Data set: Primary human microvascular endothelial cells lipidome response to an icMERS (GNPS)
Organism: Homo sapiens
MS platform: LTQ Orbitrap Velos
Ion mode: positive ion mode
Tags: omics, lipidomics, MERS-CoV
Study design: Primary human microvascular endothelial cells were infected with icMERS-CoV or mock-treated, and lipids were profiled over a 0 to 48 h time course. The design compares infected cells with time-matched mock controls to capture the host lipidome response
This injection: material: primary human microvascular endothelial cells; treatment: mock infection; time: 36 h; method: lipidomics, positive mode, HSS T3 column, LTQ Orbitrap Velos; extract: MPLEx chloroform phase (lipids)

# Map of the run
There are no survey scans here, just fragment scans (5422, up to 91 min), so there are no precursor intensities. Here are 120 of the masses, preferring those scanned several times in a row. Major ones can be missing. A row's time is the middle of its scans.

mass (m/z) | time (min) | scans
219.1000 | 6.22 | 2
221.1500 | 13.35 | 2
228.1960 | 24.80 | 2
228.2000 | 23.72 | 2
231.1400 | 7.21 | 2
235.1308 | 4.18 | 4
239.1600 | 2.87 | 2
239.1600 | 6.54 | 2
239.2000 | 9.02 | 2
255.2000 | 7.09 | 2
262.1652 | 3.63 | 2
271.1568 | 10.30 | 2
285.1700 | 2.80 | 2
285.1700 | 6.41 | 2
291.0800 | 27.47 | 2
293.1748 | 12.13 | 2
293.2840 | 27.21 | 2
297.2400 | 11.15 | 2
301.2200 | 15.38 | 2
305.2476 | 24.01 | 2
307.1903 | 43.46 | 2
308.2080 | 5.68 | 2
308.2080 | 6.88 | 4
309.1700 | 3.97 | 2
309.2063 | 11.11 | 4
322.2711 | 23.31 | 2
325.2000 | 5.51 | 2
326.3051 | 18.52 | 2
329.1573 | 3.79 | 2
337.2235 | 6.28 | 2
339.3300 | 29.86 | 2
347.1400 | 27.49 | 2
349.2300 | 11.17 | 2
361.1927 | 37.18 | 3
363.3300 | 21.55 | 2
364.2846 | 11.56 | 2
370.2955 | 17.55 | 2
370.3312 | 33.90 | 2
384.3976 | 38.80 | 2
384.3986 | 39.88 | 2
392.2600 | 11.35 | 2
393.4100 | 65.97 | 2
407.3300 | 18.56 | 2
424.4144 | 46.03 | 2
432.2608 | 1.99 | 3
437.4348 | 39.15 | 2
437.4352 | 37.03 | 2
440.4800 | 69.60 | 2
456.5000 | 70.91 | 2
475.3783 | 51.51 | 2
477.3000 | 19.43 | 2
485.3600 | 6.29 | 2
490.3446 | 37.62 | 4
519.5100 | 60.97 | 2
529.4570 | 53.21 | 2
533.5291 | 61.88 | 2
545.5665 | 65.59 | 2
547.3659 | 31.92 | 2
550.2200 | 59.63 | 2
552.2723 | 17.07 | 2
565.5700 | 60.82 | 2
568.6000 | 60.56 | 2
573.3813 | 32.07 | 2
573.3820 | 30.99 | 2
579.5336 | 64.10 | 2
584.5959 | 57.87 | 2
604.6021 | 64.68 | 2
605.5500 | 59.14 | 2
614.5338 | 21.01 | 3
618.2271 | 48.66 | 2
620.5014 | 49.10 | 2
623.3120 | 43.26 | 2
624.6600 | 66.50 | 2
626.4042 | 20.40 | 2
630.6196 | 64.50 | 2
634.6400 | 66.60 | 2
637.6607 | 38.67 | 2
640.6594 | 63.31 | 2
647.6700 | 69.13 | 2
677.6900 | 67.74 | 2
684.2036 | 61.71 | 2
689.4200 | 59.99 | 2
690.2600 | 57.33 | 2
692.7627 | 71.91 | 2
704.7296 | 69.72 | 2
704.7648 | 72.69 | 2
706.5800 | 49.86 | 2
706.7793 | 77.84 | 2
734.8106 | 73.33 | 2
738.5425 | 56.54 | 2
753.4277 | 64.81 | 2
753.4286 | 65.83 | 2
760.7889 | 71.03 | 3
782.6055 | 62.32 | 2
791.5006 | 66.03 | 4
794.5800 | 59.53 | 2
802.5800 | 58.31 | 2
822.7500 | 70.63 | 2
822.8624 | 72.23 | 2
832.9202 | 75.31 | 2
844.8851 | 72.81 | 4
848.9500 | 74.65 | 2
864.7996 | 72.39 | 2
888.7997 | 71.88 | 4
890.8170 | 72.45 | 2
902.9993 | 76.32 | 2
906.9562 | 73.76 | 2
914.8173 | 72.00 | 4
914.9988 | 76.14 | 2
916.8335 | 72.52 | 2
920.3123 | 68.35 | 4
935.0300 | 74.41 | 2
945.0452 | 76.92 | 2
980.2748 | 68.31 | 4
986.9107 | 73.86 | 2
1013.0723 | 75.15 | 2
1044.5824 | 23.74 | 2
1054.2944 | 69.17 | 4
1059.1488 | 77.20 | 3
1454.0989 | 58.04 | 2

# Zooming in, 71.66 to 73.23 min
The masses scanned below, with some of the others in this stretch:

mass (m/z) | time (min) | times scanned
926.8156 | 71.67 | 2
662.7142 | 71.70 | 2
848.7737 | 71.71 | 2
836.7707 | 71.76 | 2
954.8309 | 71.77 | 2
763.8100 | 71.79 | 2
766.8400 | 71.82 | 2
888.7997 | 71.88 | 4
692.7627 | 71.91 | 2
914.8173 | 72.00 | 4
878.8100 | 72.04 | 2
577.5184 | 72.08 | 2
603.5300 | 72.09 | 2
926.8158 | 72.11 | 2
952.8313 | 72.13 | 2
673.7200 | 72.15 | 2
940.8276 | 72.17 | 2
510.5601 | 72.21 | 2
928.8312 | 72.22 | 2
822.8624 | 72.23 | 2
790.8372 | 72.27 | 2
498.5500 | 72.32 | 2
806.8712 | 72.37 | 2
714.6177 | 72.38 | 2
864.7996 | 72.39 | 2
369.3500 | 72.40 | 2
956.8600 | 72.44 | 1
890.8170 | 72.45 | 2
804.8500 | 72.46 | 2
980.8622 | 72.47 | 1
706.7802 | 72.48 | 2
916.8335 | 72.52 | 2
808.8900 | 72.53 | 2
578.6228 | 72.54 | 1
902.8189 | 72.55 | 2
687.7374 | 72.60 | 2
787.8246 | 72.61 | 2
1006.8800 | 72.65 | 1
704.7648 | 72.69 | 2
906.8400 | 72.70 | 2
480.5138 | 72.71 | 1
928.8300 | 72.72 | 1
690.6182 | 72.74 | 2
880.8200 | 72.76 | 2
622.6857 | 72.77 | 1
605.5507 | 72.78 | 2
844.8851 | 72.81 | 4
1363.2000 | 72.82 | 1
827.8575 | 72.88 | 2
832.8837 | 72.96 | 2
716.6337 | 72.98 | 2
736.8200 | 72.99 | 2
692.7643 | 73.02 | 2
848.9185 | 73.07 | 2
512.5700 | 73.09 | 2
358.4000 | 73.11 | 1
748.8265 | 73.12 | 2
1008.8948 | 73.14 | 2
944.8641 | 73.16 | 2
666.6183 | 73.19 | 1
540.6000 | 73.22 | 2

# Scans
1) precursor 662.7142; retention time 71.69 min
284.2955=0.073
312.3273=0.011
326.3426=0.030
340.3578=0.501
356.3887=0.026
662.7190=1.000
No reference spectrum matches. Formula: undetermined.

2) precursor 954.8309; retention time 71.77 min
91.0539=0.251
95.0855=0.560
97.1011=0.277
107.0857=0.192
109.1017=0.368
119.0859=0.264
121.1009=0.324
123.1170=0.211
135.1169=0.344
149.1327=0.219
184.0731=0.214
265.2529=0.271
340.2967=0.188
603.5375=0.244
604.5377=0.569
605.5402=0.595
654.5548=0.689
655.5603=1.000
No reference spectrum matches. Formula: undetermined. Fragments with one fitting formula: 149.1327 C11H17+, 135.1169 C10H15+, 123.1170 C9H15+, 121.1009 C9H13+, 119.0859 C9H11+, 109.1017 C8H13+, 107.0857 C8H11+, 97.1011 C7H13+, 95.0855 C7H11+, 91.0539 C7H7+. Possible markers: 91.0539 (benzyl or tropylium).

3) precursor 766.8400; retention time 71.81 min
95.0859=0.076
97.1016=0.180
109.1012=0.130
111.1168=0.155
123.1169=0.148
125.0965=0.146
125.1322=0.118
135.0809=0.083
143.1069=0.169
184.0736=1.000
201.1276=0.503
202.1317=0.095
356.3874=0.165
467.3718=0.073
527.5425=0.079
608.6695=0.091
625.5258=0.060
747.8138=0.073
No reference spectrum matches. Formula: undetermined. Fragments with one fitting formula: 135.0809 C9H11O+, 125.1322 C9H17+, 125.0965 C8H13O+, 123.1169 C9H15+, 111.1168 C8H15+, 109.1012 C8H13+, 97.1016 C7H13+, 95.0859 C7H11+.

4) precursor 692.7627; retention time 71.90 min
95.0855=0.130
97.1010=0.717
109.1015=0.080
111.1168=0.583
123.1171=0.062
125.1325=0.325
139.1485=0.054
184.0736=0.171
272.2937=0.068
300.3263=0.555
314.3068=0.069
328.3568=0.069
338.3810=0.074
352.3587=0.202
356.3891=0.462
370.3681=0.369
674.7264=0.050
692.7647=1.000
Likely inorganic or metal-containing ion. A better scan would help confirm this. Confidence 0.78.

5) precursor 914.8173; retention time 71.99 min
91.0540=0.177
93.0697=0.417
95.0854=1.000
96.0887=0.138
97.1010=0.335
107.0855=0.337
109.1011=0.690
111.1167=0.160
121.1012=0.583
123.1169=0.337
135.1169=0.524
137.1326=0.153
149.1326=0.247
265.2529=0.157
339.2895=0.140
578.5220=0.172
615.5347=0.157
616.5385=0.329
C58H104O6, [M+NH4]+: TG 55:4 or an isomer (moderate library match).
Fragment ions: 615.5347 C40H71O4+ | 339.2895 C21H39O3+ | 265.2529 C18H33O+ | 149.1326 C11H17+ | 137.1326 C10H17+ | 135.1169 C10H15+ | 123.1169 C9H15+ | 121.1012 C9H13+ | 111.1167 C8H15+ | 109.1011 C8H13+ | 107.0855 C8H11+ | 97.1010 C7H13+ | 95.0854 C7H11+ | 93.0697 C7H9+ | 91.0540 C7H7+

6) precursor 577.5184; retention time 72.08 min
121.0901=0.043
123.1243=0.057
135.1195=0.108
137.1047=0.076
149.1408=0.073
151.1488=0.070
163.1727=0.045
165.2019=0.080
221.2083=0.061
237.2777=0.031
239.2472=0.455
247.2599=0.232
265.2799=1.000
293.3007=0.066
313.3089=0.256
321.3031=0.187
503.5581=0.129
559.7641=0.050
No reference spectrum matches. Formula: undetermined. Fragments with one fitting formula: 151.1488 C11H19+, 149.1408 C5H17N4O+.

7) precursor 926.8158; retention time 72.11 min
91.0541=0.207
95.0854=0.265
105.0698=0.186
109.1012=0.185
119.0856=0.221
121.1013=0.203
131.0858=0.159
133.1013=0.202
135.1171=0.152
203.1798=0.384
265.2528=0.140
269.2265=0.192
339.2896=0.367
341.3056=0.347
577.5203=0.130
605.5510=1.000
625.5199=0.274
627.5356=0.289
Level 3: TG 56:5 | C59H104O6 | [M+NH4]+. Sum composition; the individual chains are not resolved.
Fragment ions: 627.5356 C41H71O4+ | 625.5199 C41H69O4+ | 605.5510 C39H73O4+ | 577.5203 C37H69O4+ | 341.3056 C21H41O3+ | 339.2896 C21H39O3+ | 269.2265 C20H29+ | 265.2528 C18H33O+ | 203.1798 C15H23+ | 135.1171 C10H15+ | 133.1013 C10H13+ | 131.0858 C10H11+ | 121.1013 C9H13+ | 119.0856 C9H11+ | 109.1012 C8H13+ | 105.0698 C8H9+ | 95.0854 C7H11+ | 91.0541 C7H7+

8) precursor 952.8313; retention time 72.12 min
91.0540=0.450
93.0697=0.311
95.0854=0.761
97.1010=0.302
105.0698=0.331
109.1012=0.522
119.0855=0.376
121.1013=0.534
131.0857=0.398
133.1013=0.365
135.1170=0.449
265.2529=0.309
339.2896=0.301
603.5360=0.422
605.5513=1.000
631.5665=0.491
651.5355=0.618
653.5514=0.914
triacylglycerol; TG 58:6; C61H106O6; [M+NH4]+.
Fragment ions: 653.5514 C43H73O4+ | 651.5355 C43H71O4+ | 631.5665 C41H75O4+ | 605.5513 C39H73O4+ | 603.5360 C39H71O4+ | 339.2896 C21H39O3+ | 265.2529 C18H33O+ | 135.1170 C10H15+ | 133.1013 C10H13+ | 131.0857 C10H11+ | 121.1013 C9H13+ | 119.0855 C9H11+ | 109.1012 C8H13+ | 105.0698 C8H9+ | 97.1010 C7H13+ | 95.0854 C7H11+ | 93.0697 C7H9+ | 91.0540 C7H7+

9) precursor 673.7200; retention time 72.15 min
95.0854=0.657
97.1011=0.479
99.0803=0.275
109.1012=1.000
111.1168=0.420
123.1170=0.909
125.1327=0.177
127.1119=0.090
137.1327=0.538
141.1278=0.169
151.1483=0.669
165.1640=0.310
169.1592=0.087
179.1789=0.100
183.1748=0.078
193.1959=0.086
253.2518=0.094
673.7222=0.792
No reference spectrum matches. Formula: undetermined. Fragments with one fitting formula: 169.1592 C11H21O+, 165.1640 C12H21+, 151.1483 C11H19+, 141.1278 C9H17O+, 137.1327 C10H17+, 125.1327 C9H17+, 123.1170 C9H15+, 111.1168 C8H15+, 109.1012 C8H13+, 97.1011 C7H13+, 95.0854 C7H11+.

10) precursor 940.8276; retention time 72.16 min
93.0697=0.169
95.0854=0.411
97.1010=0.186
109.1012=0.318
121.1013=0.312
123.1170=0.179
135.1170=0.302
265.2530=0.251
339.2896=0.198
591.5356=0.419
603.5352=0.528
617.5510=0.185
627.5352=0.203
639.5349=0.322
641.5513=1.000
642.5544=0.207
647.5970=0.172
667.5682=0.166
Level 3: TG 57:5 | C60H106O6 | [M+NH4]+.
Fragment ions: 667.5682 C44H75O4+ | 647.5970 C42H79O4+ | 641.5513 C42H73O4+ | 639.5349 C42H71O4+ | 627.5352 C41H71O4+ | 617.5510 C40H73O4+ | 603.5352 C39H71O4+ | 591.5356 C38H71O4+ | 339.2896 C21H39O3+ | 265.2530 C18H33O+ | 135.1170 C10H15+ | 123.1170 C9H15+ | 121.1013 C9H13+ | 109.1012 C8H13+ | 97.1010 C7H13+ | 95.0854 C7H11+ | 93.0697 C7H9+

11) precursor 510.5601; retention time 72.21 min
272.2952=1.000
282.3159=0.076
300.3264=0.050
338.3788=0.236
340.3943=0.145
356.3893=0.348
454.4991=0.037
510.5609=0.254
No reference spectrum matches. Formula: undetermined.

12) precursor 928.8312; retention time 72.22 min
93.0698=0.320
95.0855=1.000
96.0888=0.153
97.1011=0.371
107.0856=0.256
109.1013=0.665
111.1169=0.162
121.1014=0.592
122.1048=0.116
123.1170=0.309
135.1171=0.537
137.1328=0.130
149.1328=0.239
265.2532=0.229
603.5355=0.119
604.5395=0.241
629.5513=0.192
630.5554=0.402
Tentative: TG 56:4 (C59H106O6, [M+NH4]+). Sum composition; the individual chains are not resolved.
Fragment ions: 630.5554 C41H74O4+• | 629.5513 C41H73O4+ | 604.5395 C39H72O4+• | 603.5355 C39H71O4+ | 265.2532 C18H33O+ | 149.1328 C11H17+ | 137.1328 C10H17+ | 135.1171 C10H15+ | 123.1170 C9H15+ | 121.1014 C9H13+ | 111.1169 C8H15+ | 109.1013 C8H13+ | 107.0856 C8H11+ | 97.1011 C7H13+ | 95.0855 C7H11+ | 93.0698 C7H9+

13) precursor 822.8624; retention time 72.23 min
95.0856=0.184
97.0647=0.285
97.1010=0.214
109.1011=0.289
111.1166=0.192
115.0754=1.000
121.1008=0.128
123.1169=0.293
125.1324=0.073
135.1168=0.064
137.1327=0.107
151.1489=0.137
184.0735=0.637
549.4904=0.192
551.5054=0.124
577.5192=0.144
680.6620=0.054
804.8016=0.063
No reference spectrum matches. Formula: undetermined. Fragments with one fitting formula: 151.1489 C11H19+, 137.1327 C10H17+, 135.1168 C10H15+, 125.1324 C9H17+, 123.1169 C9H15+, 121.1008 C9H13+, 111.1166 C8H15+, 109.1011 C8H13+, 97.1010 C7H13+, 95.0856 C7H11+.

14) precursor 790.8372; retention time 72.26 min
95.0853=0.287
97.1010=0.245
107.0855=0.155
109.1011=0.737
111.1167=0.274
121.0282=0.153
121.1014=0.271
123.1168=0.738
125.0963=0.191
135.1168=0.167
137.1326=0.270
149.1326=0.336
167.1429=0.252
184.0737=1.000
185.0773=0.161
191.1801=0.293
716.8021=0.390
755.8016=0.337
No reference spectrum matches. Formula: undetermined. Fragments with one fitting formula: 149.1326 C11H17+, 137.1326 C10H17+, 135.1168 C10H15+, 123.1168 C9H15+, 121.1014 C9H13+, 111.1167 C8H15+, 109.1011 C8H13+, 107.0855 C8H11+, 97.1010 C7H13+, 95.0853 C7H11+.

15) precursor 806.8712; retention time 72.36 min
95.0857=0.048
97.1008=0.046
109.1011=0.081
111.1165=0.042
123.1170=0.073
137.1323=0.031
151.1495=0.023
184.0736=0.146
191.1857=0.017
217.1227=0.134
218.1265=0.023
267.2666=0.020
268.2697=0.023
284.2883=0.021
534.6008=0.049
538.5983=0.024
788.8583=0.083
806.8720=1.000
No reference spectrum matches. Formula: undetermined. Fragments with one fitting formula: 137.1323 C10H17+, 123.1170 C9H15+, 111.1165 C8H15+, 109.1011 C8H13+, 97.1008 C7H13+, 95.0857 C7H11+.

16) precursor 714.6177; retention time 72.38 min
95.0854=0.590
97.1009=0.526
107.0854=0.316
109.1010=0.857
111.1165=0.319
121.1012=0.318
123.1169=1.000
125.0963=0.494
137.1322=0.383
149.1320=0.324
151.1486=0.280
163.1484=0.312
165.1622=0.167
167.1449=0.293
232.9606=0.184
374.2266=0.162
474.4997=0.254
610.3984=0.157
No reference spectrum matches. Formula: undetermined. Fragments with one fitting formula: 163.1484 C12H19+, 151.1486 C11H19+, 149.1320 C11H17+, 137.1322 C10H17+, 125.0963 C8H13O+, 123.1169 C9H15+, 121.1012 C9H13+, 111.1165 C8H15+, 109.1010 C8H13+, 107.0854 C8H11+, 97.1009 C7H13+, 95.0854 C7H11+.

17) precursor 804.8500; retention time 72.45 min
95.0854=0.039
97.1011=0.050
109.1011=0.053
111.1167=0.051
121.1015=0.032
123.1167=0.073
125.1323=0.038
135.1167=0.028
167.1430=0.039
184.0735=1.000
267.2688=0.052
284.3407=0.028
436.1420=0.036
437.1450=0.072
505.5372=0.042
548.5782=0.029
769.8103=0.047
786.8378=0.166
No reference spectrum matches. Formula: undetermined. Fragments with one fitting formula: 123.1167 C9H15+, 111.1167 C8H15+, 109.1011 C8H13+, 97.1011 C7H13+.

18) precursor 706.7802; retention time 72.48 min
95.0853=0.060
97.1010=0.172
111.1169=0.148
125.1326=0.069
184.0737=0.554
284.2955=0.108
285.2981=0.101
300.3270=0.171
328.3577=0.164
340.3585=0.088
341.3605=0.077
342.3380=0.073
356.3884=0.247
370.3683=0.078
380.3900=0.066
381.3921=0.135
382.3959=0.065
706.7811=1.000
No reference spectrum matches. Formula: undetermined. Fragments with one fitting formula: 125.1326 C9H17+, 111.1169 C8H15+, 97.1010 C7H13+, 95.0853 C7H11+.

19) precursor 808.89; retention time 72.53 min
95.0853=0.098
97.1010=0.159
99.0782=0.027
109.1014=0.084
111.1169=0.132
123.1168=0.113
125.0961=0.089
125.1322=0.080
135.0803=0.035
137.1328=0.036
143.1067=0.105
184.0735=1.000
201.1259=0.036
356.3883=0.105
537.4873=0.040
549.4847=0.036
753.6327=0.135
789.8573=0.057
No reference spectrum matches. Formula: undetermined. Fragments with one fitting formula: 125.1322 C9H17+, 123.1168 C9H15+, 111.1169 C8H15+, 109.1014 C8H13+, 97.1010 C7H13+, 95.0853 C7H11+.

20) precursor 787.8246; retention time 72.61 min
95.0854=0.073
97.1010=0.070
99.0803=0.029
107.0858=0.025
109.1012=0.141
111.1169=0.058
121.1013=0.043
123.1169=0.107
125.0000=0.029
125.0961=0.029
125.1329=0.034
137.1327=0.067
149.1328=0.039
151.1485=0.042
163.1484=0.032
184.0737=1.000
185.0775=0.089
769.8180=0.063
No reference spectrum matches. Formula: undetermined. Fragments with one fitting formula: 137.1327 C10H17+, 123.1169 C9H15+, 111.1169 C8H15+, 109.1012 C8H13+, 97.1010 C7H13+, 95.0854 C7H11+.

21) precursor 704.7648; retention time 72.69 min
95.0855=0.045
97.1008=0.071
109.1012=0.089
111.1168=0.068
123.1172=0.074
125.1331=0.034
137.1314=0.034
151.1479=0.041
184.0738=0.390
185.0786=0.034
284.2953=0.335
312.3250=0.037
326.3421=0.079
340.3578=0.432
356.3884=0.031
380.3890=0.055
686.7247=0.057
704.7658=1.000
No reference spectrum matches. Formula: undetermined. Fragments with one fitting formula: 151.1479 C11H19+, 125.1331 C9H17+, 123.1172 C9H15+, 111.1168 C8H15+, 109.1012 C8H13+, 97.1008 C7H13+, 95.0855 C7H11+.

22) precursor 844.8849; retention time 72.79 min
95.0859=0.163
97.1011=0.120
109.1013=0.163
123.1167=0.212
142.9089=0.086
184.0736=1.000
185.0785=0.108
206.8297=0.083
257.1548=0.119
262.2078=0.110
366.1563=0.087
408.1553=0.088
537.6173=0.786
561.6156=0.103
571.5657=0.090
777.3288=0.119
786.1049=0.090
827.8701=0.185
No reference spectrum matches. Formula: undetermined. Fragments with one fitting formula: 123.1167 C9H15+, 109.1013 C8H13+, 97.1011 C7H13+, 95.0859 C7H11+.

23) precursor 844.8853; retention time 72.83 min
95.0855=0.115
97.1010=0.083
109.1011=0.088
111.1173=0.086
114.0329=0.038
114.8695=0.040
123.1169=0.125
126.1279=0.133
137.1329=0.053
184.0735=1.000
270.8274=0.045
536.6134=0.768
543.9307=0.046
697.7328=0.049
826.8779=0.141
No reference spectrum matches. Formula: undetermined. Fragments with one fitting formula: 137.1329 C10H17+, 126.1279 C8H16N+, 123.1169 C9H15+, 111.1173 C8H15+, 109.1011 C8H13+, 97.1010 C7H13+, 95.0855 C7H11+.

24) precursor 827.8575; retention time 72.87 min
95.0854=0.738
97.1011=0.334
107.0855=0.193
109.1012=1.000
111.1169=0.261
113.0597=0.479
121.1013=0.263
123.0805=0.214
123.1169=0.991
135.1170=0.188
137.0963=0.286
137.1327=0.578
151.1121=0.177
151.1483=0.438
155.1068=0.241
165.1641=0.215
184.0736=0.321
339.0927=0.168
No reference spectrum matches. Formula: undetermined. Fragments with one fitting formula: 165.1641 C12H21+, 151.1483 C11H19+, 151.1121 C10H15O+, 137.1327 C10H17+, 135.1170 C10H15+, 123.1169 C9H15+, 121.1013 C9H13+, 111.1169 C8H15+, 109.1012 C8H13+, 107.0855 C8H11+, 97.1011 C7H13+, 95.0854 C7H11+.

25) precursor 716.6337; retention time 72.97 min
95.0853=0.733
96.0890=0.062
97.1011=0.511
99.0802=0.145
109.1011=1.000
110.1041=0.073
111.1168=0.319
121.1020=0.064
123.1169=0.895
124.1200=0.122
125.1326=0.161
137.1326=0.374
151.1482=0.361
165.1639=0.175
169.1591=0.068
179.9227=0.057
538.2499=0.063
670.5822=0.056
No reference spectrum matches. Formula: undetermined. Fragments with one fitting formula: 169.1591 C11H21O+, 165.1639 C12H21+, 151.1482 C11H19+, 137.1326 C10H17+, 125.1326 C9H17+, 123.1169 C9H15+, 121.1020 C9H13+, 111.1168 C8H15+, 109.1011 C8H13+, 97.1011 C7H13+, 95.0853 C7H11+.

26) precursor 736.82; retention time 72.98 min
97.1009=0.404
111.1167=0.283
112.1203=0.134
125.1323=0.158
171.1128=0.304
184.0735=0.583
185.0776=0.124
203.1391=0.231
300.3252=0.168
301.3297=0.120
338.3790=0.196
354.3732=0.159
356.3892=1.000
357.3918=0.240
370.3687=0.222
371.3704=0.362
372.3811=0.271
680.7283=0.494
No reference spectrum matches. Formula: undetermined. Fragments with one fitting formula: 125.1323 C9H17+, 111.1167 C8H15+, 97.1009 C7H13+.

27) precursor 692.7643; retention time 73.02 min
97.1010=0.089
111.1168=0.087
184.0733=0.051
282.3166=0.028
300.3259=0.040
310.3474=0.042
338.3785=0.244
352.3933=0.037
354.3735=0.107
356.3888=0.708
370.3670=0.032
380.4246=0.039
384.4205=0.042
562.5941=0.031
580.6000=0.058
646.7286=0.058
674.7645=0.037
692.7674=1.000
Likely inorganic or metal-containing ion. A better scan would help confirm this. Confidence 0.78.

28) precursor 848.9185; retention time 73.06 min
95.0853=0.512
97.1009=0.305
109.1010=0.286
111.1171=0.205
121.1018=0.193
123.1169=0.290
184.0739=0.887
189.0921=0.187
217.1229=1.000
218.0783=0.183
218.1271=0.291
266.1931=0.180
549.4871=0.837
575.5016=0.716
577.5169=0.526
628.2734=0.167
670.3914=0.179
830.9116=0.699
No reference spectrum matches. Formula: undetermined. Fragments with one fitting formula: 123.1169 C9H15+, 121.1018 C9H13+, 111.1171 C8H15+, 109.1010 C8H13+, 97.1009 C7H13+, 95.0853 C7H11+.

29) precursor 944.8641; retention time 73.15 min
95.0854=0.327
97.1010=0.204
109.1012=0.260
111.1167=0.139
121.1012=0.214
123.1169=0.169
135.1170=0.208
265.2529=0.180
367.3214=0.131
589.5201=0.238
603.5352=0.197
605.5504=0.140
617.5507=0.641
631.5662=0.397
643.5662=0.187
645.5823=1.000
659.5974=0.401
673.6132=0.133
triacylglycerol; TG 57:3; C60H110O6; [M+NH4]+. Only the total of carbons and double bonds is known.
Fragment ions: 673.6132 C44H81O4+ | 659.5974 C43H79O4+ | 645.5823 C42H77O4+ | 643.5662 C42H75O4+ | 631.5662 C41H75O4+ | 617.5507 C40H73O4+ | 605.5504 C39H73O4+ | 603.5352 C39H71O4+ | 589.5201 C38H69O4+ | 367.3214 C23H43O3+ | 265.2529 C18H33O+ | 135.1170 C10H15+ | 123.1169 C9H15+ | 121.1012 C9H13+ | 111.1167 C8H15+ | 109.1012 C8H13+ | 97.1010 C7H13+ | 95.0854 C7H11+

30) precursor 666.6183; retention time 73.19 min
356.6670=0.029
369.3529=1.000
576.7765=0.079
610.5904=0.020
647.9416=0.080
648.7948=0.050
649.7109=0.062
Fragments are those of a cholesteryl ester. Mass fits CE 18:2, C45H76O2, as [M+NH4]+.
Fragment ions: 369.3529 C27H45+

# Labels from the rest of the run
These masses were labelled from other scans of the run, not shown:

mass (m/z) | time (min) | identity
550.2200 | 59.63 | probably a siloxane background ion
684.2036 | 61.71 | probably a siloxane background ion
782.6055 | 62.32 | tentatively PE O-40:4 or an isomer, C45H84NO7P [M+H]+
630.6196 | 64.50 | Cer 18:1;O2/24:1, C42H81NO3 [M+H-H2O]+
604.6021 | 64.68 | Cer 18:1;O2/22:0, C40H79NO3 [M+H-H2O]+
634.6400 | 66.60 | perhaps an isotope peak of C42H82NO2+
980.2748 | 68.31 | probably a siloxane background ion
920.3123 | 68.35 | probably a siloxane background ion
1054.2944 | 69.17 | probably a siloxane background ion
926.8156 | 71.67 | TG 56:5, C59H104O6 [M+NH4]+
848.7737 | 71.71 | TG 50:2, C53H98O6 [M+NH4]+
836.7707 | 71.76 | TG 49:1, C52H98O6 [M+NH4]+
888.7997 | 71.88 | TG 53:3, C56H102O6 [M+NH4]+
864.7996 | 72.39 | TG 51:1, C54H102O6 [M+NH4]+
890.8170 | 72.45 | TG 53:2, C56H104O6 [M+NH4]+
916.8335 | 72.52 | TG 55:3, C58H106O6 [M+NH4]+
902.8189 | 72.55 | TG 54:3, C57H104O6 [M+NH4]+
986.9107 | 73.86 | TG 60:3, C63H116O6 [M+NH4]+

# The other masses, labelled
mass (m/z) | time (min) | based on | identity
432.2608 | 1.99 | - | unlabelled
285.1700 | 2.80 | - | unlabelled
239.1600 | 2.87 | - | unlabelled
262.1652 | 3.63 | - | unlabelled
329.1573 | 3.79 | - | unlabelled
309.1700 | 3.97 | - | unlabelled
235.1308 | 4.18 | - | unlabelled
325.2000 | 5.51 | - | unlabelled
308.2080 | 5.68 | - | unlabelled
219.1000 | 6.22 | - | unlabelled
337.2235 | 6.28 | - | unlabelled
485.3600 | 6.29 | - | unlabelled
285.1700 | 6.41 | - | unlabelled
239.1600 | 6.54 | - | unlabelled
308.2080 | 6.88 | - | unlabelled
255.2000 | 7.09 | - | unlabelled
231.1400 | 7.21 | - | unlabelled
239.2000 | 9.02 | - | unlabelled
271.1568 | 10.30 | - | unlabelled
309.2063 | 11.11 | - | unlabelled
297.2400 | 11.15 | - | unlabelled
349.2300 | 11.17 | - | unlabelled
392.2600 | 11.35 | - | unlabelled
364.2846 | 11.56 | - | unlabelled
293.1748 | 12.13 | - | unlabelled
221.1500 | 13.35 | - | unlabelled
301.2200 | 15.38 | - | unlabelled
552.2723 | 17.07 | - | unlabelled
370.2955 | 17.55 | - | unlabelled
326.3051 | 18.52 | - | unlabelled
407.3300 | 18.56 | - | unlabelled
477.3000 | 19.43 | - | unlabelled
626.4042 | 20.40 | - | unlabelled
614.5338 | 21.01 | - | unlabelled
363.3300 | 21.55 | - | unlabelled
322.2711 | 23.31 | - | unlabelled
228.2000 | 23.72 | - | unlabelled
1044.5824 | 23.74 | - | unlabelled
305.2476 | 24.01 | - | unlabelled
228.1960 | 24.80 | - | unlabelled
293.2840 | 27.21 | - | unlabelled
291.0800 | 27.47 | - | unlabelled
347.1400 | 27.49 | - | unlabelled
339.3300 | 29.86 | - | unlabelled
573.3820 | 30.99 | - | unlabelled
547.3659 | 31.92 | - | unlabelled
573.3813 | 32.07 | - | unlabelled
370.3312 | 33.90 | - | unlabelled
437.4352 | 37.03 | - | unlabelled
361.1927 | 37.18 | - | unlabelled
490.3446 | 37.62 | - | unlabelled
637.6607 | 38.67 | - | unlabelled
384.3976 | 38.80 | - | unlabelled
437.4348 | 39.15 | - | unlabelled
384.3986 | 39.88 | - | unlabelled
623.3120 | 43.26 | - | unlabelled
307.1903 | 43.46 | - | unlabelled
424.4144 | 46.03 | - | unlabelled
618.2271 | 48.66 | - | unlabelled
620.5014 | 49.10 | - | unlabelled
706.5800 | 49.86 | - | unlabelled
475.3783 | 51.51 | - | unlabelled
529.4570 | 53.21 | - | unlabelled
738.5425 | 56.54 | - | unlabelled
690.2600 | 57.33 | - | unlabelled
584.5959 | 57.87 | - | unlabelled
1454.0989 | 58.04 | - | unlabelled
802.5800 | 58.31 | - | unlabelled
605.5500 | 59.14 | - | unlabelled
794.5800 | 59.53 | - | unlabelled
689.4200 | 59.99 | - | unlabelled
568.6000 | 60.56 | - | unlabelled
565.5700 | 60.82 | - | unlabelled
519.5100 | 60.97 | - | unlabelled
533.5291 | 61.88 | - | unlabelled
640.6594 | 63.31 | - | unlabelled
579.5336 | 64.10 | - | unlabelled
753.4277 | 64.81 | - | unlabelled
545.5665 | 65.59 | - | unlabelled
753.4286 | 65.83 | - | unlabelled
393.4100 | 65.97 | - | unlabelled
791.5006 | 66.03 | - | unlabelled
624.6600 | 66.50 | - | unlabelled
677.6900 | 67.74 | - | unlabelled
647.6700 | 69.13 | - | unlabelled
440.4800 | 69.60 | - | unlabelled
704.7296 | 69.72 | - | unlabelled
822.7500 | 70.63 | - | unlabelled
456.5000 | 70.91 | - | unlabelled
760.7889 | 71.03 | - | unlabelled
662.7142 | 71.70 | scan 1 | unlabelled
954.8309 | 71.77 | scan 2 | unlabelled
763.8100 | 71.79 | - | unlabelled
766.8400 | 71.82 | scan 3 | unlabelled
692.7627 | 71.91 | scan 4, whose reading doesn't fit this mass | unlabelled
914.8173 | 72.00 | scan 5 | tentatively TG 55:4 or an isomer, C58H104O6 [M+NH4]+
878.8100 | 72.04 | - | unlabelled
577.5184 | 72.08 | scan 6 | unlabelled
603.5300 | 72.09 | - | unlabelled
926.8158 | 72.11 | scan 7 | TG 56:5, C59H104O6 [M+NH4]+
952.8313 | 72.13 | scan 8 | TG 58:6, C61H106O6 [M+NH4]+
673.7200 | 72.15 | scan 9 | unlabelled
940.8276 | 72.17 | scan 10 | TG 57:5, C60H106O6 [M+NH4]+
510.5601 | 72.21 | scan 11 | unlabelled
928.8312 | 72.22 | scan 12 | tentatively TG 56:4 or an isomer, C59H106O6 [M+NH4]+
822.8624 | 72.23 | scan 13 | unlabelled
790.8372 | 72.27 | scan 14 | unlabelled
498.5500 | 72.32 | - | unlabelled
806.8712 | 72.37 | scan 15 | unlabelled
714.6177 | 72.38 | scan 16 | unlabelled
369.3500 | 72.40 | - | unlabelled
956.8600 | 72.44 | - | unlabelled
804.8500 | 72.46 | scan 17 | unlabelled
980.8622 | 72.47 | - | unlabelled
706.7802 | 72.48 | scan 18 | unlabelled
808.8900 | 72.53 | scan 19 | unlabelled
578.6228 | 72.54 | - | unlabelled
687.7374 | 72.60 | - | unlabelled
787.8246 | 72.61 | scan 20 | unlabelled
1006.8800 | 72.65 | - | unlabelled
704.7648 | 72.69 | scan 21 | unlabelled
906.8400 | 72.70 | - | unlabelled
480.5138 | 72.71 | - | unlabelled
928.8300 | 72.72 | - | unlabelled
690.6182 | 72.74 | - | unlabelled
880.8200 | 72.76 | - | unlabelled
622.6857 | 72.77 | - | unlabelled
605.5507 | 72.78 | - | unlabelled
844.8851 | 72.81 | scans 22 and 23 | unlabelled
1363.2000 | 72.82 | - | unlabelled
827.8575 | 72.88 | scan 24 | unlabelled
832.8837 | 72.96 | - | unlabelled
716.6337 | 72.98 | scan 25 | unlabelled
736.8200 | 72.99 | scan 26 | unlabelled
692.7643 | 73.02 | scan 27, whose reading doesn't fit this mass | unlabelled
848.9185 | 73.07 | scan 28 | unlabelled
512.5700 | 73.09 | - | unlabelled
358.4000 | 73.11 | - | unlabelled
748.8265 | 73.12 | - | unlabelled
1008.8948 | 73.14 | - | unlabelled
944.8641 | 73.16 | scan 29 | TG 57:3, C60H110O6 [M+NH4]+
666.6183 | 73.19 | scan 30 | CE 18:2, C45H76O2 [M+NH4]+
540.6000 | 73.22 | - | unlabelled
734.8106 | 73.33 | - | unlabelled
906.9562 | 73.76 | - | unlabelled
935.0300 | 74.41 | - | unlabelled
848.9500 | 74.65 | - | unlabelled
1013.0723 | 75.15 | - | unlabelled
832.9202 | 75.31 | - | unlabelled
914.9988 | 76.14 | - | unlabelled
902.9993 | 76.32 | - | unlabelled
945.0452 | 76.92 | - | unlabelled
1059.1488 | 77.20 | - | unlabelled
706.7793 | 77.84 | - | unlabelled